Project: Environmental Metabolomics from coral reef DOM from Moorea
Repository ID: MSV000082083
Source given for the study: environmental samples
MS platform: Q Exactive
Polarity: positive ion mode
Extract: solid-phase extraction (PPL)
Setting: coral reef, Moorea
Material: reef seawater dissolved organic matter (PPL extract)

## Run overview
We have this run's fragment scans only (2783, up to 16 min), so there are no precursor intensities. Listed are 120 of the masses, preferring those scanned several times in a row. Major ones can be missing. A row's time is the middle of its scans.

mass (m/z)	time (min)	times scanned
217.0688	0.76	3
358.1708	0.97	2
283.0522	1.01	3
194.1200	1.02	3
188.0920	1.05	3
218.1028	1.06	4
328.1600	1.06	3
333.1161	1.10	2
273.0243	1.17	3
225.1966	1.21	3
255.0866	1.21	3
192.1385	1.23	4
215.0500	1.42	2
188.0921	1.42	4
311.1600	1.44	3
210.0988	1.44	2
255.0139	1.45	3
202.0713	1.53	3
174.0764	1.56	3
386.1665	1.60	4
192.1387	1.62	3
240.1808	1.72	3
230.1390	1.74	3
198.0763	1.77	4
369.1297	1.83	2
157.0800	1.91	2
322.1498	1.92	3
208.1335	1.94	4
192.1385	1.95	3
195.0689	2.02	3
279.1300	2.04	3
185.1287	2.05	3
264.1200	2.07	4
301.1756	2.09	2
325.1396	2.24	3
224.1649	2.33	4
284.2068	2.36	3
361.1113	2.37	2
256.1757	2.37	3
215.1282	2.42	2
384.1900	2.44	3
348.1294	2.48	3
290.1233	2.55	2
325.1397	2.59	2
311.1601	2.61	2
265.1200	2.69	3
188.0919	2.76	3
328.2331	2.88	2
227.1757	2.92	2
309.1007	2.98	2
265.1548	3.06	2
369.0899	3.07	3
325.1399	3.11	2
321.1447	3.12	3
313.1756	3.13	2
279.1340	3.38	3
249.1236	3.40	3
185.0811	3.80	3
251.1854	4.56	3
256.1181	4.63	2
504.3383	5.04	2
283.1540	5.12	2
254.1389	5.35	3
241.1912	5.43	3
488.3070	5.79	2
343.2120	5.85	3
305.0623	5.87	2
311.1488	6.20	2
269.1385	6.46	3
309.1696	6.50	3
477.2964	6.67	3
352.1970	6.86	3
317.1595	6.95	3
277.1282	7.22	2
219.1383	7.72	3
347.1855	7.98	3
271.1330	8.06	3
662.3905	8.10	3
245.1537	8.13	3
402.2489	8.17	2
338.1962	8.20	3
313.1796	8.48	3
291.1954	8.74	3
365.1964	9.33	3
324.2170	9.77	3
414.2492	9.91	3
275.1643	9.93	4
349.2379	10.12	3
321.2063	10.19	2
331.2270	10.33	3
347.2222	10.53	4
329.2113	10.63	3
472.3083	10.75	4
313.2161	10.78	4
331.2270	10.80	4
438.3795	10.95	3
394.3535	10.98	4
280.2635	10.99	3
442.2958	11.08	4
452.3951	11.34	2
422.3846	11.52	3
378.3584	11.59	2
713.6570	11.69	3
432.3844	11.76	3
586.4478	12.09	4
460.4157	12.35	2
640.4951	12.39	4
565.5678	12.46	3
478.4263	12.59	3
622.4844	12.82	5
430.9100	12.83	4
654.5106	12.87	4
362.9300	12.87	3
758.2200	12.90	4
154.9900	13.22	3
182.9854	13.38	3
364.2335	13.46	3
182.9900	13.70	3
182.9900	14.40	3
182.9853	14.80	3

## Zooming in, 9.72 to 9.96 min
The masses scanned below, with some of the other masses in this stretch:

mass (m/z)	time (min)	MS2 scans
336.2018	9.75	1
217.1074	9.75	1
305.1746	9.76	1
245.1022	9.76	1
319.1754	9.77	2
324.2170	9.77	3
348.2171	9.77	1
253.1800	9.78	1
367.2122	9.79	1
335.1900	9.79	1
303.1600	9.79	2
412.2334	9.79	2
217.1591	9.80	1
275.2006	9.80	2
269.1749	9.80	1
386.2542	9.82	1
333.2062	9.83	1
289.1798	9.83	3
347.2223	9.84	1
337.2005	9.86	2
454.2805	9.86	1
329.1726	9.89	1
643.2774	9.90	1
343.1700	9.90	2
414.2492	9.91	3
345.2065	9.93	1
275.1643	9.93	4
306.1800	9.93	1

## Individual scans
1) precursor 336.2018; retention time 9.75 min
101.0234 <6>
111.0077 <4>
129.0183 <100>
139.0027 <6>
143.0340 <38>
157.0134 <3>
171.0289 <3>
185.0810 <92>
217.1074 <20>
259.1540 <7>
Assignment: Likely formula C15H26O7 ([M+NH4]+, ion C15H30NO7+). Likely class: Carboxylic acids and derivatives.
Annotated peaks:
101.0234: C4H5O3+
111.0077: C5H3O3+
129.0183: C5H5O4+
143.0340: C6H7O4+
217.1074: C10H17O5+ (loss of C5H13NO2)
259.1540: C13H23O5+ (loss of C2H7NO2)
Ranked candidates for C15H26O7 [M+NH4]+:
0.08 CCCCOC(=O)CC(O)(CC(=O)OCCCC)C(=O)OC (in silico)
0.04 CCCCOC(=O)CC(O)(CC(=O)OC)C(=O)OCCCC (in silico)
0.88 other

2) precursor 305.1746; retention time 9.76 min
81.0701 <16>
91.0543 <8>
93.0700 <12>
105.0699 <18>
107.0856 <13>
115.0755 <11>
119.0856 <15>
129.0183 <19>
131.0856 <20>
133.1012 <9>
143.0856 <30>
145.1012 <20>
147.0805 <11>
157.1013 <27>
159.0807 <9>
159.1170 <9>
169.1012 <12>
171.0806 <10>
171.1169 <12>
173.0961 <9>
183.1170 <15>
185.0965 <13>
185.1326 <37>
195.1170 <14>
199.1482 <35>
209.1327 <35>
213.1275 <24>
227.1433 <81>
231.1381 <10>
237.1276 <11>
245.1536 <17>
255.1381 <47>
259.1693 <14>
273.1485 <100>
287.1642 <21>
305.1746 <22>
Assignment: The ion is C18H25O4+.
Annotated peaks:
81.0701: C6H9+
91.0543: C7H7+
93.0700: C7H9+
105.0699: C8H9+
107.0856: C8H11+ (loss of C10H14O4)
115.0755: C6H11O2+ (loss of C12H14O2)
119.0856: C9H11+ (loss of C9H14O4)
129.0183: C5H5O4+ (loss of C13H20)
133.1012: C10H13+ (loss of C8H12O4)
143.0856: C11H11+ (loss of C7H14O4)
147.0805: C10H11O+ (loss of C8H14O3)
157.1013: C12H13+ (loss of C6H12O4)
159.0807: C11H11O+ (loss of C7H14O3)
159.1170: C12H15+ (loss of C6H10O4)
169.1012: C13H13+ (loss of C5H12O4)
171.0806: C12H11O+ (loss of C6H14O3)
171.1169: C13H15+ (loss of C5H10O4)
173.0961: C12H13O+ (loss of C6H12O3)
183.1170: C14H15+ (loss of C4H10O4)
185.0965: C13H13O+ (loss of C5H12O3)
185.1326: C14H17+ (loss of C4H8O4)
195.1170: C15H15+
199.1482: C15H19+ (loss of C3H6O4)
209.1327: C16H17+
213.1275: C15H17O+ (loss of C3H8O3)
227.1433: C16H19O+ (loss of C2H6O3)
231.1381: C15H19O2+ (loss of C3H6O2)
237.1276: C17H17O+
245.1536: C16H21O2+ (loss of C2H4O2)
255.1381: C17H19O2+
259.1693: C17H23O2+ (loss of CH2O2)
273.1485: C17H21O3+ (loss of CH4O)
287.1642: C18H23O3+ (loss of H2O)
305.1746: precursor

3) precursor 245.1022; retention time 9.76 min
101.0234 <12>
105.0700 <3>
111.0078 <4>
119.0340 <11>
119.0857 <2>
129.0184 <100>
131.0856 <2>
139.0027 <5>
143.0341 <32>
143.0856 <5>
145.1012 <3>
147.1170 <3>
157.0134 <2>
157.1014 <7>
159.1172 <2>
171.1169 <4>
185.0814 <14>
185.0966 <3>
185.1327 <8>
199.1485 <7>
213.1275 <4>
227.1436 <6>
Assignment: The ion is C11H17O6+. Likely class: Carboxylic acids and derivatives.
Annotated peaks:
101.0234: C4H5O3+ (loss of C7H12O3)
119.0340: C4H7O4+ (loss of C7H10O2)
129.0184: C5H5O4+ (loss of C6H12O2)
143.0341: C6H7O4+ (loss of C5H10O2)
185.0814: C9H13O4+ (loss of C2H4O2)

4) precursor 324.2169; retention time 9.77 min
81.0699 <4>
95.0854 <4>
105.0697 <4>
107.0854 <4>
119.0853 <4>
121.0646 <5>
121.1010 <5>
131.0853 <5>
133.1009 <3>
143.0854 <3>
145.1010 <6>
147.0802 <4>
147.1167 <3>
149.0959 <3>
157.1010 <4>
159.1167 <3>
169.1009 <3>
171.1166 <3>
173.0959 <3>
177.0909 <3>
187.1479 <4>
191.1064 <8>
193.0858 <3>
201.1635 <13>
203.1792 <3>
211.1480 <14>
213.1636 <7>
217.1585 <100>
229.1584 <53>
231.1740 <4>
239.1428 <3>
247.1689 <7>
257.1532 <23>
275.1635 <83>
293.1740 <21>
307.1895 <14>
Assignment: Likely formula C18H26O4 ([M+NH4]+, ion C18H30NO4+).
Annotated peaks:
105.0697: C8H9+
107.0854: C8H11+
121.0646: C8H9O+
121.1010: C9H13+
147.0802: C10H11O+ (loss of C8H19NO3)
157.1010: C12H13+
187.1479: C14H19+ (loss of C4H11NO4)
191.1064: C12H15O2+ (loss of C6H15NO2)
201.1635: C15H21+ (loss of C3H9NO4)
211.1480: C16H19+
213.1636: C16H21+
217.1585: C15H21O+ (loss of C3H9NO3)
229.1584: C16H21O+
231.1740: C16H23O+ (loss of C2H7NO3)
247.1689: C16H23O2+ (loss of C2H7NO2)
257.1532: C17H21O2+
275.1635: C17H23O3+
Ranked candidates for C18H26O4 [M+NH4]+:
0.09 COC(=O)CCC1(C)C(C)CCC23COC(=O)C2=CCCC31
0.06 COC(=O)C1CC2C(=CCC3C(C)(C)CCCC23C)C(=O)O1
0.85 other

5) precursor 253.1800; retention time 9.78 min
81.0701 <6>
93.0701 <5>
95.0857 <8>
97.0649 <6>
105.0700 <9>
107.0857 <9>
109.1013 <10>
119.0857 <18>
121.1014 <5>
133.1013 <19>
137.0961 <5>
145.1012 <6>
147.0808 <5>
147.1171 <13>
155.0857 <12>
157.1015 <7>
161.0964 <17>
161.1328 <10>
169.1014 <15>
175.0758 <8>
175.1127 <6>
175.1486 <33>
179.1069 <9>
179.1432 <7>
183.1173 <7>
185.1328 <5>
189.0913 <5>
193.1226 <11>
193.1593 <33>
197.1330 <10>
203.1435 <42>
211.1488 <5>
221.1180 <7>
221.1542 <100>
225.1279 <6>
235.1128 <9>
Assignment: The ion is C15H25O3+.
Annotated peaks:
81.0701: C6H9+ (loss of C9H16O3)
93.0701: C7H9+ (loss of C8H16O3)
95.0857: C7H11+ (loss of C8H14O3)
97.0649: C6H9O+ (loss of C9H16O2)
105.0700: C8H9+ (loss of C7H16O3)
107.0857: C8H11+ (loss of C7H14O3)
109.1013: C8H13+ (loss of C7H12O3)
119.0857: C9H11+ (loss of C6H14O3)
121.1014: C9H13+ (loss of C6H12O3)
133.1013: C10H13+ (loss of C5H12O3)
137.0961: C9H13O+ (loss of C6H12O2)
147.1171: C11H15+ (loss of C4H10O3)
155.0857: C12H11+
157.1015: C12H13+
161.1328: C12H17+ (loss of C3H8O3)
169.1014: C13H13+
175.1127: C12H15O+
175.1486: C13H19+ (loss of C2H6O3)
179.1069: C11H15O2+ (loss of C4H10O)
179.1432: C12H19O+ (loss of C3H6O2)
183.1173: C14H15+
185.1328: C14H17+
193.1226: C12H17O2+ (loss of C3H8O)
193.1593: C13H21O+ (loss of C2H4O2)
203.1435: C14H19O+
221.1542: C14H21O2+ (loss of CH4O)

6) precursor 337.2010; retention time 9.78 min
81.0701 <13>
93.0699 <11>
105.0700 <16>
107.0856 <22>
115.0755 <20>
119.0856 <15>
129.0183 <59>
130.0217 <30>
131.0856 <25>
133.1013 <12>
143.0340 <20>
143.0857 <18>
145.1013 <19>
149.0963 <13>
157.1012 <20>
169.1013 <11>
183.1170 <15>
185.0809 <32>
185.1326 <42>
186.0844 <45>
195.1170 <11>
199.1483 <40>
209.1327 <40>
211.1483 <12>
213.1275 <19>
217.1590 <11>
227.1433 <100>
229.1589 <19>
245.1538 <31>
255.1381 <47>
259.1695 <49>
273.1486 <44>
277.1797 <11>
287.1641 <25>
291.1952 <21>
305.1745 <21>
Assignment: The ion is C19H29O5+.
Annotated peaks:
81.0701: C6H9+
93.0699: C7H9+
105.0700: C8H9+
107.0856: C8H11+
115.0755: C6H11O2+
119.0856: C9H11+
129.0183: C5H5O4+
133.1013: C10H13+
143.0340: C6H7O4+ (loss of C13H22O)
143.0857: C11H11+ (loss of C8H18O5)
149.0963: C10H13O+ (loss of C9H16O4)
157.1012: C12H13+ (loss of C7H16O5)
169.1013: C13H13+
183.1170: C14H15+
185.0809: C9H13O4+ (loss of C10H16O)
185.1326: C14H17+ (loss of C5H12O5)
199.1483: C15H19+ (loss of C4H10O5)
209.1327: C16H17+
211.1483: C16H19+
217.1590: C15H21O+ (loss of C4H8O4)
227.1433: C16H19O+
229.1589: C16H21O+ (loss of C3H8O4)
245.1538: C16H21O2+ (loss of C3H8O3)
255.1381: C17H19O2+
259.1695: C17H23O2+ (loss of C2H6O3)
273.1486: C17H21O3+
277.1797: C17H25O3+ (loss of C2H4O2)
287.1641: C18H23O3+
291.1952: C18H27O3+ (loss of CH2O2)
305.1745: C18H25O4+ (loss of CH4O)

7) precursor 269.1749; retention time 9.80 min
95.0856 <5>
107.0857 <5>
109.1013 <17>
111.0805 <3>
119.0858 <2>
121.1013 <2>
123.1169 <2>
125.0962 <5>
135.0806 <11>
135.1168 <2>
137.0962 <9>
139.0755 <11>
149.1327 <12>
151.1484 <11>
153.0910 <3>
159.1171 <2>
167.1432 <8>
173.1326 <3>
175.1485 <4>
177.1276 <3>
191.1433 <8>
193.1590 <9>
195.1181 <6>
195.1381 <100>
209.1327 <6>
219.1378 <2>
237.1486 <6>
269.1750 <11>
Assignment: Likely formula C15H24O4 ([M+H]+, ion C15H25O4+).
Annotated peaks:
95.0856: C7H11+ (loss of C8H14O4)
107.0857: C8H11+ (loss of C7H14O4)
109.1013: C8H13+ (loss of C7H12O4)
125.0962: C8H13O+ (loss of C7H12O3)
135.0806: C9H11O+ (loss of C6H14O3)
137.0962: C9H13O+ (loss of C6H12O3)
139.0755: C8H11O2+ (loss of C7H14O2)
149.1327: C11H17+ (loss of C4H8O4)
151.1484: C11H19+ (loss of C4H6O4)
167.1432: C11H19O+ (loss of C4H6O3)
175.1485: C13H19+ (loss of C2H6O4)
191.1433: C13H19O+ (loss of C2H6O3)
193.1590: C13H21O+ (loss of C2H4O3)
195.1381: C12H19O2+ (loss of C3H6O2)
237.1486: C14H21O3+ (loss of CH4O)
269.1750: precursor

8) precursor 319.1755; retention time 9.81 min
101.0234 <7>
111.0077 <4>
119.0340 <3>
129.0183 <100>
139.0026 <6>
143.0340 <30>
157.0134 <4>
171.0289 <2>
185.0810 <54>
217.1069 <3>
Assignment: Appears at about the same time as scan 1, and the two masses fit one molecule, C15H26O7, as [M+NH4]+ there and [M+H]+ here. That would make the ion C15H27O7+.
Annotated peaks:
101.0234: C4H5O3+
129.0183: C5H5O4+ (loss of C10H22O3)
143.0340: C6H7O4+ (loss of C9H20O3)
157.0134: C6H5O5+
185.0810: C9H13O4+ (loss of C6H14O3)
Ranked candidates for C15H26O7 [M+H]+:
0.12 CCCCOC(=O)CC(O)(CC(=O)OCCCC)C(=O)OC (in silico)
0.07 CCCCOC(=O)CC(O)(CC(=O)OC)C(=O)OCCCC (in silico)
0.03 CCCCOC(CC(=O)OC)(CC(=O)OCCC)C(=O)OC
0.78 other

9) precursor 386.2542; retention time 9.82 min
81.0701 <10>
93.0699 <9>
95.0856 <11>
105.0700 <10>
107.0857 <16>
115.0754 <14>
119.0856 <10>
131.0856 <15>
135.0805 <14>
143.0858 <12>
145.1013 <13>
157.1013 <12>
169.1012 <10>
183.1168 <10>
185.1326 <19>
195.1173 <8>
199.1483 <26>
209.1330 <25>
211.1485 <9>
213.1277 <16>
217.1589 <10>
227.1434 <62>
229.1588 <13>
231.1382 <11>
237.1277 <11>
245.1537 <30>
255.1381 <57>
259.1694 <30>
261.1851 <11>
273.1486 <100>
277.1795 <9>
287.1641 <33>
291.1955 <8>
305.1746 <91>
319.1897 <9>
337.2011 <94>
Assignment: Likely formula C20H32O6 ([M+NH4]+, ion C20H36NO6+).
Annotated peaks:
81.0701: C6H9+
93.0699: C7H9+
95.0856: C7H11+
105.0700: C8H9+
107.0857: C8H11+
115.0754: C6H11O2+
119.0856: C9H11+
135.0805: C9H11O+
143.0858: C11H11+
157.1013: C12H13+
169.1012: C13H13+
183.1168: C14H15+
185.1326: C14H17+
195.1173: C15H15+
199.1483: C15H19+
209.1330: C16H17+
211.1485: C16H19+
255.1381: C17H19O2+
259.1694: C17H23O2+
261.1851: C17H25O2+
273.1486: C17H21O3+
277.1795: C17H25O3+
287.1641: C18H23O3+
291.1955: C18H27O3+
305.1746: C18H25O4+
337.2011: C19H29O5+

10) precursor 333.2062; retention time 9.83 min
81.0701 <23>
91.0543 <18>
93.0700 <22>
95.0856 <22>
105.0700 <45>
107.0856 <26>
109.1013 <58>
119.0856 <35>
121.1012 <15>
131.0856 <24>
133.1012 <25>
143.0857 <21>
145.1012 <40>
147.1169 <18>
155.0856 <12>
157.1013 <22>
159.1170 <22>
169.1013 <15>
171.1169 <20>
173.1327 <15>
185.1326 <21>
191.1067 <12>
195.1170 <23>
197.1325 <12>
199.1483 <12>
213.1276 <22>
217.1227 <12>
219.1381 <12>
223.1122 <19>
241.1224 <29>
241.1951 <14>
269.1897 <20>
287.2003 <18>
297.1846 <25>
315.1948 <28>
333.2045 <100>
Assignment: The ion is C20H29O4+.
Annotated peaks:
81.0701: C6H9+
91.0543: C7H7+
93.0700: C7H9+
95.0856: C7H11+
105.0700: C8H9+
107.0856: C8H11+
109.1013: C8H13+
119.0856: C9H11+
121.1012: C9H13+
133.1012: C10H13+
143.0857: C11H11+ (loss of C9H18O4)
147.1169: C11H15+ (loss of C9H14O4)
155.0856: C12H11+ (loss of C8H18O4)
157.1013: C12H13+ (loss of C8H16O4)
159.1170: C12H15+ (loss of C8H14O4)
169.1013: C13H13+ (loss of C7H16O4)
171.1169: C13H15+ (loss of C7H14O4)
173.1327: C13H17+ (loss of C7H12O4)
185.1326: C14H17+ (loss of C6H12O4)
191.1067: C12H15O2+ (loss of C8H14O2)
197.1325: C15H17+ (loss of C5H12O4)
199.1483: C15H19+ (loss of C5H10O4)
213.1276: C15H17O+ (loss of C5H12O3)
217.1227: C14H17O2+ (loss of C6H12O2)
219.1381: C14H19O2+ (loss of C6H10O2)
241.1951: C18H25+ (loss of C2H4O4)
269.1897: C19H25O+ (loss of CH2O2 + H2O)
287.2003: C19H27O2+ (loss of CH2O2)
297.1846: C20H25O2+ (loss of 2 H2O)
333.2045: precursor

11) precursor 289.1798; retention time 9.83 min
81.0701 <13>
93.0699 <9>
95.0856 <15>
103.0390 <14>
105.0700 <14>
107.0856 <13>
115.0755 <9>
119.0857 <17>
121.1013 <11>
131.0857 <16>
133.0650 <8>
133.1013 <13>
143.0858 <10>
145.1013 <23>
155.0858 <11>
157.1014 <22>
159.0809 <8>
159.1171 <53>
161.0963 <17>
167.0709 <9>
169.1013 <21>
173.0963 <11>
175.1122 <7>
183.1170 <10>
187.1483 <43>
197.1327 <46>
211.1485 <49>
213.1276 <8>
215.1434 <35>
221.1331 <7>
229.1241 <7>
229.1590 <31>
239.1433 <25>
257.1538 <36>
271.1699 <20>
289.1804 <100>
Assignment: The ion is C18H25O3+.
Annotated peaks:
81.0701: C6H9+
93.0699: C7H9+ (loss of C11H16O3)
95.0856: C7H11+ (loss of C11H14O3)
103.0390: C4H7O3+ (loss of C14H18)
105.0700: C8H9+ (loss of C10H16O3)
107.0856: C8H11+ (loss of C10H14O3)
115.0755: C6H11O2+ (loss of C12H14O)
119.0857: C9H11+ (loss of C9H14O3)
121.1013: C9H13+ (loss of C9H12O3)
133.0650: C9H9O+ (loss of C9H16O2)
133.1013: C10H13+ (loss of C8H12O3)
143.0858: C11H11+ (loss of C7H14O3)
155.0858: C12H11+ (loss of C6H14O3)
157.1014: C12H13+ (loss of C6H12O3)
159.0809: C11H11O+ (loss of C7H14O2)
159.1171: C12H15+ (loss of C6H10O3)
161.0963: C11H13O+ (loss of C7H12O2)
167.0709: C9H11O3+ (loss of C9H14)
169.1013: C13H13+ (loss of C5H12O3)
173.0963: C12H13O+ (loss of C6H12O2)
175.1122: C12H15O+ (loss of C6H10O2)
183.1170: C14H15+ (loss of C4H10O3)
187.1483: C14H19+ (loss of C4H6O3)
197.1327: C15H17+ (loss of C3H8O3)
211.1485: C16H19+ (loss of C2H6O3)
213.1276: C15H17O+ (loss of C3H8O2)
215.1434: C15H19O+ (loss of C3H6O2)
221.1331: C17H17+
229.1590: C16H21O+ (loss of C2H4O2)
239.1433: C17H19O+
257.1538: C17H21O2+ (loss of CH4O)
271.1699: C18H23O2+ (loss of H2O)
289.1804: precursor

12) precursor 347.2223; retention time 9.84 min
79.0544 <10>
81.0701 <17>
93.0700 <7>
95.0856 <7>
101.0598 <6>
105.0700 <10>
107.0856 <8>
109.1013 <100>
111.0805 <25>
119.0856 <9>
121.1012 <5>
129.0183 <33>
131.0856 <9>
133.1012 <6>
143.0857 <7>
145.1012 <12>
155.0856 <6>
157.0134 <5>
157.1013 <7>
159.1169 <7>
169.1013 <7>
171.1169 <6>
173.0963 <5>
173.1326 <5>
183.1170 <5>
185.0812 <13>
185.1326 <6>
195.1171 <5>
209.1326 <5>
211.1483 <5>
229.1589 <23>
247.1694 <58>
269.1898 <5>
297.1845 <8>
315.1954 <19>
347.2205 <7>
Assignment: Likely formula C21H30O4 ([M+H]+, ion C21H31O4+).
Annotated peaks:
79.0544: C6H7+
81.0701: C6H9+
93.0700: C7H9+
95.0856: C7H11+
101.0598: C5H9O2+
105.0700: C8H9+
107.0856: C8H11+
109.1013: C8H13+
111.0805: C7H11O+
119.0856: C9H11+
121.1012: C9H13+
129.0183: C5H5O4+
133.1012: C10H13+
143.0857: C11H11+
155.0856: C12H11+ (loss of C9H20O4)
157.1013: C12H13+ (loss of C9H18O4)
159.1169: C12H15+ (loss of C9H16O4)
169.1013: C13H13+ (loss of C8H18O4)
171.1169: C13H15+ (loss of C8H16O4)
173.0963: C12H13O+ (loss of C9H18O3)
173.1326: C13H17+ (loss of C8H14O4)
183.1170: C14H15+ (loss of C7H16O4)
185.0812: C9H13O4+ (loss of C12H18)
185.1326: C14H17+ (loss of C7H14O4)
211.1483: C16H19+ (loss of C5H12O4)
229.1589: C16H21O+ (loss of C5H10O3)
247.1694: C16H23O2+ (loss of C5H8O2)
269.1898: C19H25O+ (loss of C2H6O3)
297.1845: C20H25O2+
315.1954: C20H27O3+ (loss of CH4O)
347.2205: precursor

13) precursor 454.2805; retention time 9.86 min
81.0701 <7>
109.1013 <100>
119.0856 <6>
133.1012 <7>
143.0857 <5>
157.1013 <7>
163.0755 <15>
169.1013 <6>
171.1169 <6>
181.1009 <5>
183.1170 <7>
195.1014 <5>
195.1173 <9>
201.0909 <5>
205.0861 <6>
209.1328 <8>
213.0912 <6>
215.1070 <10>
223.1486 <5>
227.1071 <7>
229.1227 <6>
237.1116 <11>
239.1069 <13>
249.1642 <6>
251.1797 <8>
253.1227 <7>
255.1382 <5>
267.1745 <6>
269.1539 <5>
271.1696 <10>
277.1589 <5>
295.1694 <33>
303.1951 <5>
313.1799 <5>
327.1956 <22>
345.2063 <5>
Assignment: Likely formula C24H36O7 ([M+NH4]+, ion C24H40NO7+).
Annotated peaks:
81.0701: C6H9+
109.1013: C8H13+
119.0856: C9H11+
133.1012: C10H13+
143.0857: C11H11+
157.1013: C12H13+
163.0755: C10H11O2+
169.1013: C13H13+
171.1169: C13H15+
181.1009: C14H13+
183.1170: C14H15+
195.1014: C11H15O3+
195.1173: C15H15+
201.0909: C13H13O2+
205.0861: C12H13O3+
209.1328: C16H17+
213.0912: C14H13O2+
215.1070: C14H15O2+
223.1486: C17H19+
227.1071: C15H15O2+
229.1227: C15H17O2+
237.1116: C13H17O4+
239.1069: C16H15O2+
249.1642: C19H21+
303.1951: C19H27O3+ (loss of C5H13NO4)
327.1956: C21H27O3+
345.2063: C21H29O4+

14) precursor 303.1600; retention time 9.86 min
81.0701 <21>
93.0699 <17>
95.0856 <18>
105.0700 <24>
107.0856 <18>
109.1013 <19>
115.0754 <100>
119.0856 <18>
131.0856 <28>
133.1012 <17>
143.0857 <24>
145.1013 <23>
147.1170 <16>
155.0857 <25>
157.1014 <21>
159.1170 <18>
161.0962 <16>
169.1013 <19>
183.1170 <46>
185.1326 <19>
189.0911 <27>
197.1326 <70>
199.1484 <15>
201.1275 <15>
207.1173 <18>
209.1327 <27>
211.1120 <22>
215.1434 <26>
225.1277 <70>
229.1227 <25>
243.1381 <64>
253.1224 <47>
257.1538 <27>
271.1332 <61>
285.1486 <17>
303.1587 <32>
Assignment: The ion is C18H23O4+.
Annotated peaks:
81.0701: C6H9+
93.0699: C7H9+
95.0856: C7H11+
105.0700: C8H9+ (loss of C10H14O4)
107.0856: C8H11+ (loss of C10H12O4)
109.1013: C8H13+ (loss of C10H10O4)
115.0754: C6H11O2+ (loss of C12H12O2)
119.0856: C9H11+ (loss of C9H12O4)
133.1012: C10H13+ (loss of C8H10O4)
143.0857: C11H11+ (loss of C7H12O4)
147.1170: C11H15+ (loss of C7H8O4)
155.0857: C12H11+ (loss of C6H12O4)
157.1014: C12H13+ (loss of C6H10O4)
159.1170: C12H15+ (loss of C6H8O4)
161.0962: C11H13O+ (loss of C7H10O3)
169.1013: C13H13+ (loss of C5H10O4)
183.1170: C14H15+ (loss of C4H8O4)
185.1326: C14H17+ (loss of C4H6O4)
189.0911: C12H13O2+ (loss of C6H10O2)
197.1326: C15H17+ (loss of C3H6O4)
199.1484: C15H19+ (loss of C3H4O4)
201.1275: C14H17O+ (loss of C4H6O3)
207.1173: C16H15+
209.1327: C16H17+ (loss of C2H6O4)
211.1120: C15H15O+ (loss of C3H8O3)
215.1434: C15H19O+ (loss of C3H4O3)
225.1277: C16H17O+ (loss of C2H6O3)
229.1227: C15H17O2+ (loss of C3H6O2)
243.1381: C16H19O2+ (loss of C2H4O2)
253.1224: C17H17O2+
257.1538: C17H21O2+ (loss of CH2O2)
271.1332: C17H19O3+ (loss of CH4O)
285.1486: C18H21O3+ (loss of H2O)
303.1587: precursor

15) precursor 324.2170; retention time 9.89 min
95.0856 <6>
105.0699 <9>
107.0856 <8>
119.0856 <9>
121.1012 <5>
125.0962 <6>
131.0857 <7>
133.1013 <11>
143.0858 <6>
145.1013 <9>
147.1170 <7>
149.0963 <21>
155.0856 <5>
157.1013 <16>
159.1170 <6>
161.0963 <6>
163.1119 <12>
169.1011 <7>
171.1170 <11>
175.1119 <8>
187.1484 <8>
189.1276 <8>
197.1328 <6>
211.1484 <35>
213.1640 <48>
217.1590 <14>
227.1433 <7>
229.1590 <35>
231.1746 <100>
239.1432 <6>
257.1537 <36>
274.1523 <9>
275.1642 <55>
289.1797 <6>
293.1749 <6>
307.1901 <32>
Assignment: Likely formula C18H26O4 ([M+NH4]+, ion C18H30NO4+).
Annotated peaks:
95.0856: C7H11+
105.0699: C8H9+
107.0856: C8H11+
119.0856: C9H11+
121.1012: C9H13+
125.0962: C8H13O+ (loss of C10H17NO3)
133.1013: C10H13+ (loss of C8H17NO4)
143.0858: C11H11+
147.1170: C11H15+ (loss of C7H15NO4)
149.0963: C10H13O+ (loss of C8H17NO3)
155.0856: C12H11+
157.1013: C12H13+
159.1170: C12H15+ (loss of C6H15NO4)
161.0963: C11H13O+ (loss of C7H17NO3)
163.1119: C11H15O+ (loss of C7H15NO3)
169.1011: C13H13+
171.1170: C13H15+
175.1119: C12H15O+ (loss of C6H15NO3)
187.1484: C14H19+ (loss of C4H11NO4)
189.1276: C13H17O+ (loss of C5H13NO3)
197.1328: C15H17+
211.1484: C16H19+
213.1640: C16H21+
217.1590: C15H21O+ (loss of C3H9NO3)
227.1433: C16H19O+
229.1590: C16H21O+
231.1746: C16H23O+ (loss of C2H7NO3)
239.1432: C17H19O+
257.1537: C17H21O2+
275.1642: C17H23O3+
289.1797: C18H25O3+ (loss of H2O + NH3)
293.1749: C17H25O4+ (loss of CH5N)
307.1901: C18H27O4+ (loss of NH3)

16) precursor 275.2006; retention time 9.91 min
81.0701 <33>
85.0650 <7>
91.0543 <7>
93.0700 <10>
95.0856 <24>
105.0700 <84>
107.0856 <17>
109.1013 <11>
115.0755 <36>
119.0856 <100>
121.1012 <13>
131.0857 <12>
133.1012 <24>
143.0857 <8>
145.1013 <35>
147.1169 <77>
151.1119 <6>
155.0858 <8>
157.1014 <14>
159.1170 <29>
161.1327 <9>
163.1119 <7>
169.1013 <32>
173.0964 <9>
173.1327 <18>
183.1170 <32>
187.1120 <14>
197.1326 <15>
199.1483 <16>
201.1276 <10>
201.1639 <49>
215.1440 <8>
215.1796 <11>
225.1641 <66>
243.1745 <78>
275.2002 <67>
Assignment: The ion is C18H27O2+.
Annotated peaks:
81.0701: C6H9+ (loss of C12H18O2)
85.0650: C5H9O+ (loss of C13H18O)
91.0543: C7H7+ (loss of C11H20O2)
93.0700: C7H9+ (loss of C11H18O2)
95.0856: C7H11+ (loss of C11H16O2)
105.0700: C8H9+ (loss of C10H18O2)
107.0856: C8H11+ (loss of C10H16O2)
109.1013: C8H13+ (loss of C10H14O2)
115.0755: C6H11O2+ (loss of C12H16)
119.0856: C9H11+ (loss of C9H16O2)
121.1012: C9H13+ (loss of C9H14O2)
133.1012: C10H13+ (loss of C8H14O2)
143.0857: C11H11+ (loss of C7H16O2)
147.1169: C11H15+ (loss of C7H12O2)
151.1119: C10H15O+ (loss of C8H12O)
157.1014: C12H13+ (loss of C6H14O2)
159.1170: C12H15+ (loss of C6H12O2)
161.1327: C12H17+ (loss of C6H10O2)
163.1119: C11H15O+ (loss of C7H12O)
173.0964: C12H13O+ (loss of C6H14O)
173.1327: C13H17+ (loss of C5H10O2)
187.1120: C13H15O+ (loss of C5H12O)
197.1326: C15H17+
199.1483: C15H19+ (loss of C3H8O2)
201.1276: C14H17O+ (loss of C4H10O)
201.1639: C15H21+ (loss of C3H6O2)
215.1440: C15H19O+ (loss of C3H8O)
215.1796: C16H23+ (loss of C2H4O2)
225.1641: C17H21+
243.1745: C17H23O+ (loss of CH4O)
275.2002: precursor

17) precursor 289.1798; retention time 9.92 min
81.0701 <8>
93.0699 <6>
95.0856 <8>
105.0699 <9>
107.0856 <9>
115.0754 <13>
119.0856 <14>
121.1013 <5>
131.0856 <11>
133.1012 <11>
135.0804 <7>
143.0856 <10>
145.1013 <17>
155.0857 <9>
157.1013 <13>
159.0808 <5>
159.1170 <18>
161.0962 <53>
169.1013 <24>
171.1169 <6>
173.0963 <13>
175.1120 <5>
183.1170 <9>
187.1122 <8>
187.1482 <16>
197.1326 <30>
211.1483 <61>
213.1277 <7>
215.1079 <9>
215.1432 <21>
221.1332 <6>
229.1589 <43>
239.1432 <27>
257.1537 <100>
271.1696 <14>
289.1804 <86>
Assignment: The ion is C18H25O3+.
Annotated peaks:
81.0701: C6H9+
93.0699: C7H9+ (loss of C11H16O3)
95.0856: C7H11+ (loss of C11H14O3)
105.0699: C8H9+ (loss of C10H16O3)
107.0856: C8H11+ (loss of C10H14O3)
115.0754: C6H11O2+ (loss of C12H14O)
119.0856: C9H11+ (loss of C9H14O3)
121.1013: C9H13+ (loss of C9H12O3)
133.1012: C10H13+ (loss of C8H12O3)
135.0804: C9H11O+ (loss of C9H14O2)
143.0856: C11H11+ (loss of C7H14O3)
155.0857: C12H11+ (loss of C6H14O3)
157.1013: C12H13+ (loss of C6H12O3)
159.0808: C11H11O+ (loss of C7H14O2)
159.1170: C12H15+ (loss of C6H10O3)
161.0962: C11H13O+ (loss of C7H12O2)
169.1013: C13H13+ (loss of C5H12O3)
171.1169: C13H15+ (loss of C5H10O3)
173.0963: C12H13O+ (loss of C6H12O2)
175.1120: C12H15O+ (loss of C6H10O2)
183.1170: C14H15+ (loss of C4H10O3)
187.1122: C13H15O+ (loss of C5H10O2)
187.1482: C14H19+ (loss of C4H6O3)
197.1326: C15H17+ (loss of C3H8O3)
211.1483: C16H19+ (loss of C2H6O3)
213.1277: C15H17O+ (loss of C3H8O2)
215.1079: C14H15O2+ (loss of C4H10O)
215.1432: C15H19O+ (loss of C3H6O2)
221.1332: C17H17+
229.1589: C16H21O+ (loss of C2H4O2)
239.1432: C17H19O+
257.1537: C17H21O2+ (loss of CH4O)
271.1696: C18H23O2+ (loss of H2O)
289.1804: precursor

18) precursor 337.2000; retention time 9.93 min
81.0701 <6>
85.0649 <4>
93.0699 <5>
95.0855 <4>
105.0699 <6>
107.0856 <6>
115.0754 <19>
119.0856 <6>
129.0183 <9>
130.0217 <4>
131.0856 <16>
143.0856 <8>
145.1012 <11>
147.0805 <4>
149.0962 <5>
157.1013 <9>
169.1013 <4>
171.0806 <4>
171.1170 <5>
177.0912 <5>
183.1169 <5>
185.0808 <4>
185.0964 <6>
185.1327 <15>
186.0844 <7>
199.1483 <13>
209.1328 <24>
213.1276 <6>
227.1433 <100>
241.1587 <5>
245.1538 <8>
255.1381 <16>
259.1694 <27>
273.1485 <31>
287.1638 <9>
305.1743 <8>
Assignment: Likely formula C19H28O5 ([M+H]+, ion C19H29O5+).
Annotated peaks:
81.0701: C6H9+
85.0649: C5H9O+
93.0699: C7H9+
95.0855: C7H11+
105.0699: C8H9+
107.0856: C8H11+
115.0754: C6H11O2+
119.0856: C9H11+
129.0183: C5H5O4+
143.0856: C11H11+ (loss of C8H18O5)
147.0805: C10H11O+ (loss of C9H18O4)
149.0962: C10H13O+ (loss of C9H16O4)
157.1013: C12H13+ (loss of C7H16O5)
169.1013: C13H13+
171.0806: C12H11O+
171.1170: C13H15+ (loss of C6H14O5)
177.0912: C11H13O2+ (loss of C8H16O3)
183.1169: C14H15+
185.0808: C9H13O4+ (loss of C10H16O)
185.0964: C13H13O+
185.1327: C14H17+ (loss of C5H12O5)
199.1483: C15H19+ (loss of C4H10O5)
209.1328: C16H17+
227.1433: C16H19O+
241.1587: C17H21O+
245.1538: C16H21O2+ (loss of C3H8O3)
255.1381: C17H19O2+
259.1694: C17H23O2+ (loss of C2H6O3)
273.1485: C17H21O3+
287.1638: C18H23O3+
305.1743: C18H25O4+ (loss of CH4O)

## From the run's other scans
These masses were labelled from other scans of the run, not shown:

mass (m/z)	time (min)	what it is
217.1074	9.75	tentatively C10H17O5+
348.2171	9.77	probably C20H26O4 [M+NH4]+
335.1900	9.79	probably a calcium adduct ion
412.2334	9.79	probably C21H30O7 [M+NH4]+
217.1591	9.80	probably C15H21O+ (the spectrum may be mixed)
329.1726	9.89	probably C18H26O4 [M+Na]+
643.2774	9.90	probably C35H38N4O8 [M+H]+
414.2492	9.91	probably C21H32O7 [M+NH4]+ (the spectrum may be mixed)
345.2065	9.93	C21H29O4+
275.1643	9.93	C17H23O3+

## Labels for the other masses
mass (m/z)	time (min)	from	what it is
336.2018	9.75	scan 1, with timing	probably [M+NH4]+ of the molecule that gives 319.1754 (C15H26O7)
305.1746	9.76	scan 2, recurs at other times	C18H25O4+ (perhaps background, or a peak's tail)
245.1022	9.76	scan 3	C11H17O6+
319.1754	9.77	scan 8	probably C15H26O7 [M+H]+
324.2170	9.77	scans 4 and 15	probably C18H26O4 [M+NH4]+
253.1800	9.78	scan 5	C15H25O3+
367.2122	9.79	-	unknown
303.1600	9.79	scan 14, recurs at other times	C18H23O4+ (perhaps background, or a peak's tail)
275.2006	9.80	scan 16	C18H27O2+
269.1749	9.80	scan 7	probably C15H24O4 [M+H]+
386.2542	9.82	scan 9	probably C20H32O6 [M+NH4]+
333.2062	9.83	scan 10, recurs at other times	C20H29O4+ (perhaps background, or a peak's tail)
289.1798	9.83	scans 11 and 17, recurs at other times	C18H25O3+ (perhaps background, or a peak's tail)
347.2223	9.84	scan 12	probably C21H30O4 [M+H]+
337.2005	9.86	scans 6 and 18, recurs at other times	probably C19H28O5 [M+H]+ (perhaps background, or a peak's tail)
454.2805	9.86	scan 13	probably C24H36O7 [M+NH4]+
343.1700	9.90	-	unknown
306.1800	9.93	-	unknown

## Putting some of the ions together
- At 9.77 min, 2 masses probably come from one molecule, C15H26O7: 319.1754 [M+H]+ and 336.2018 [M+NH4]+.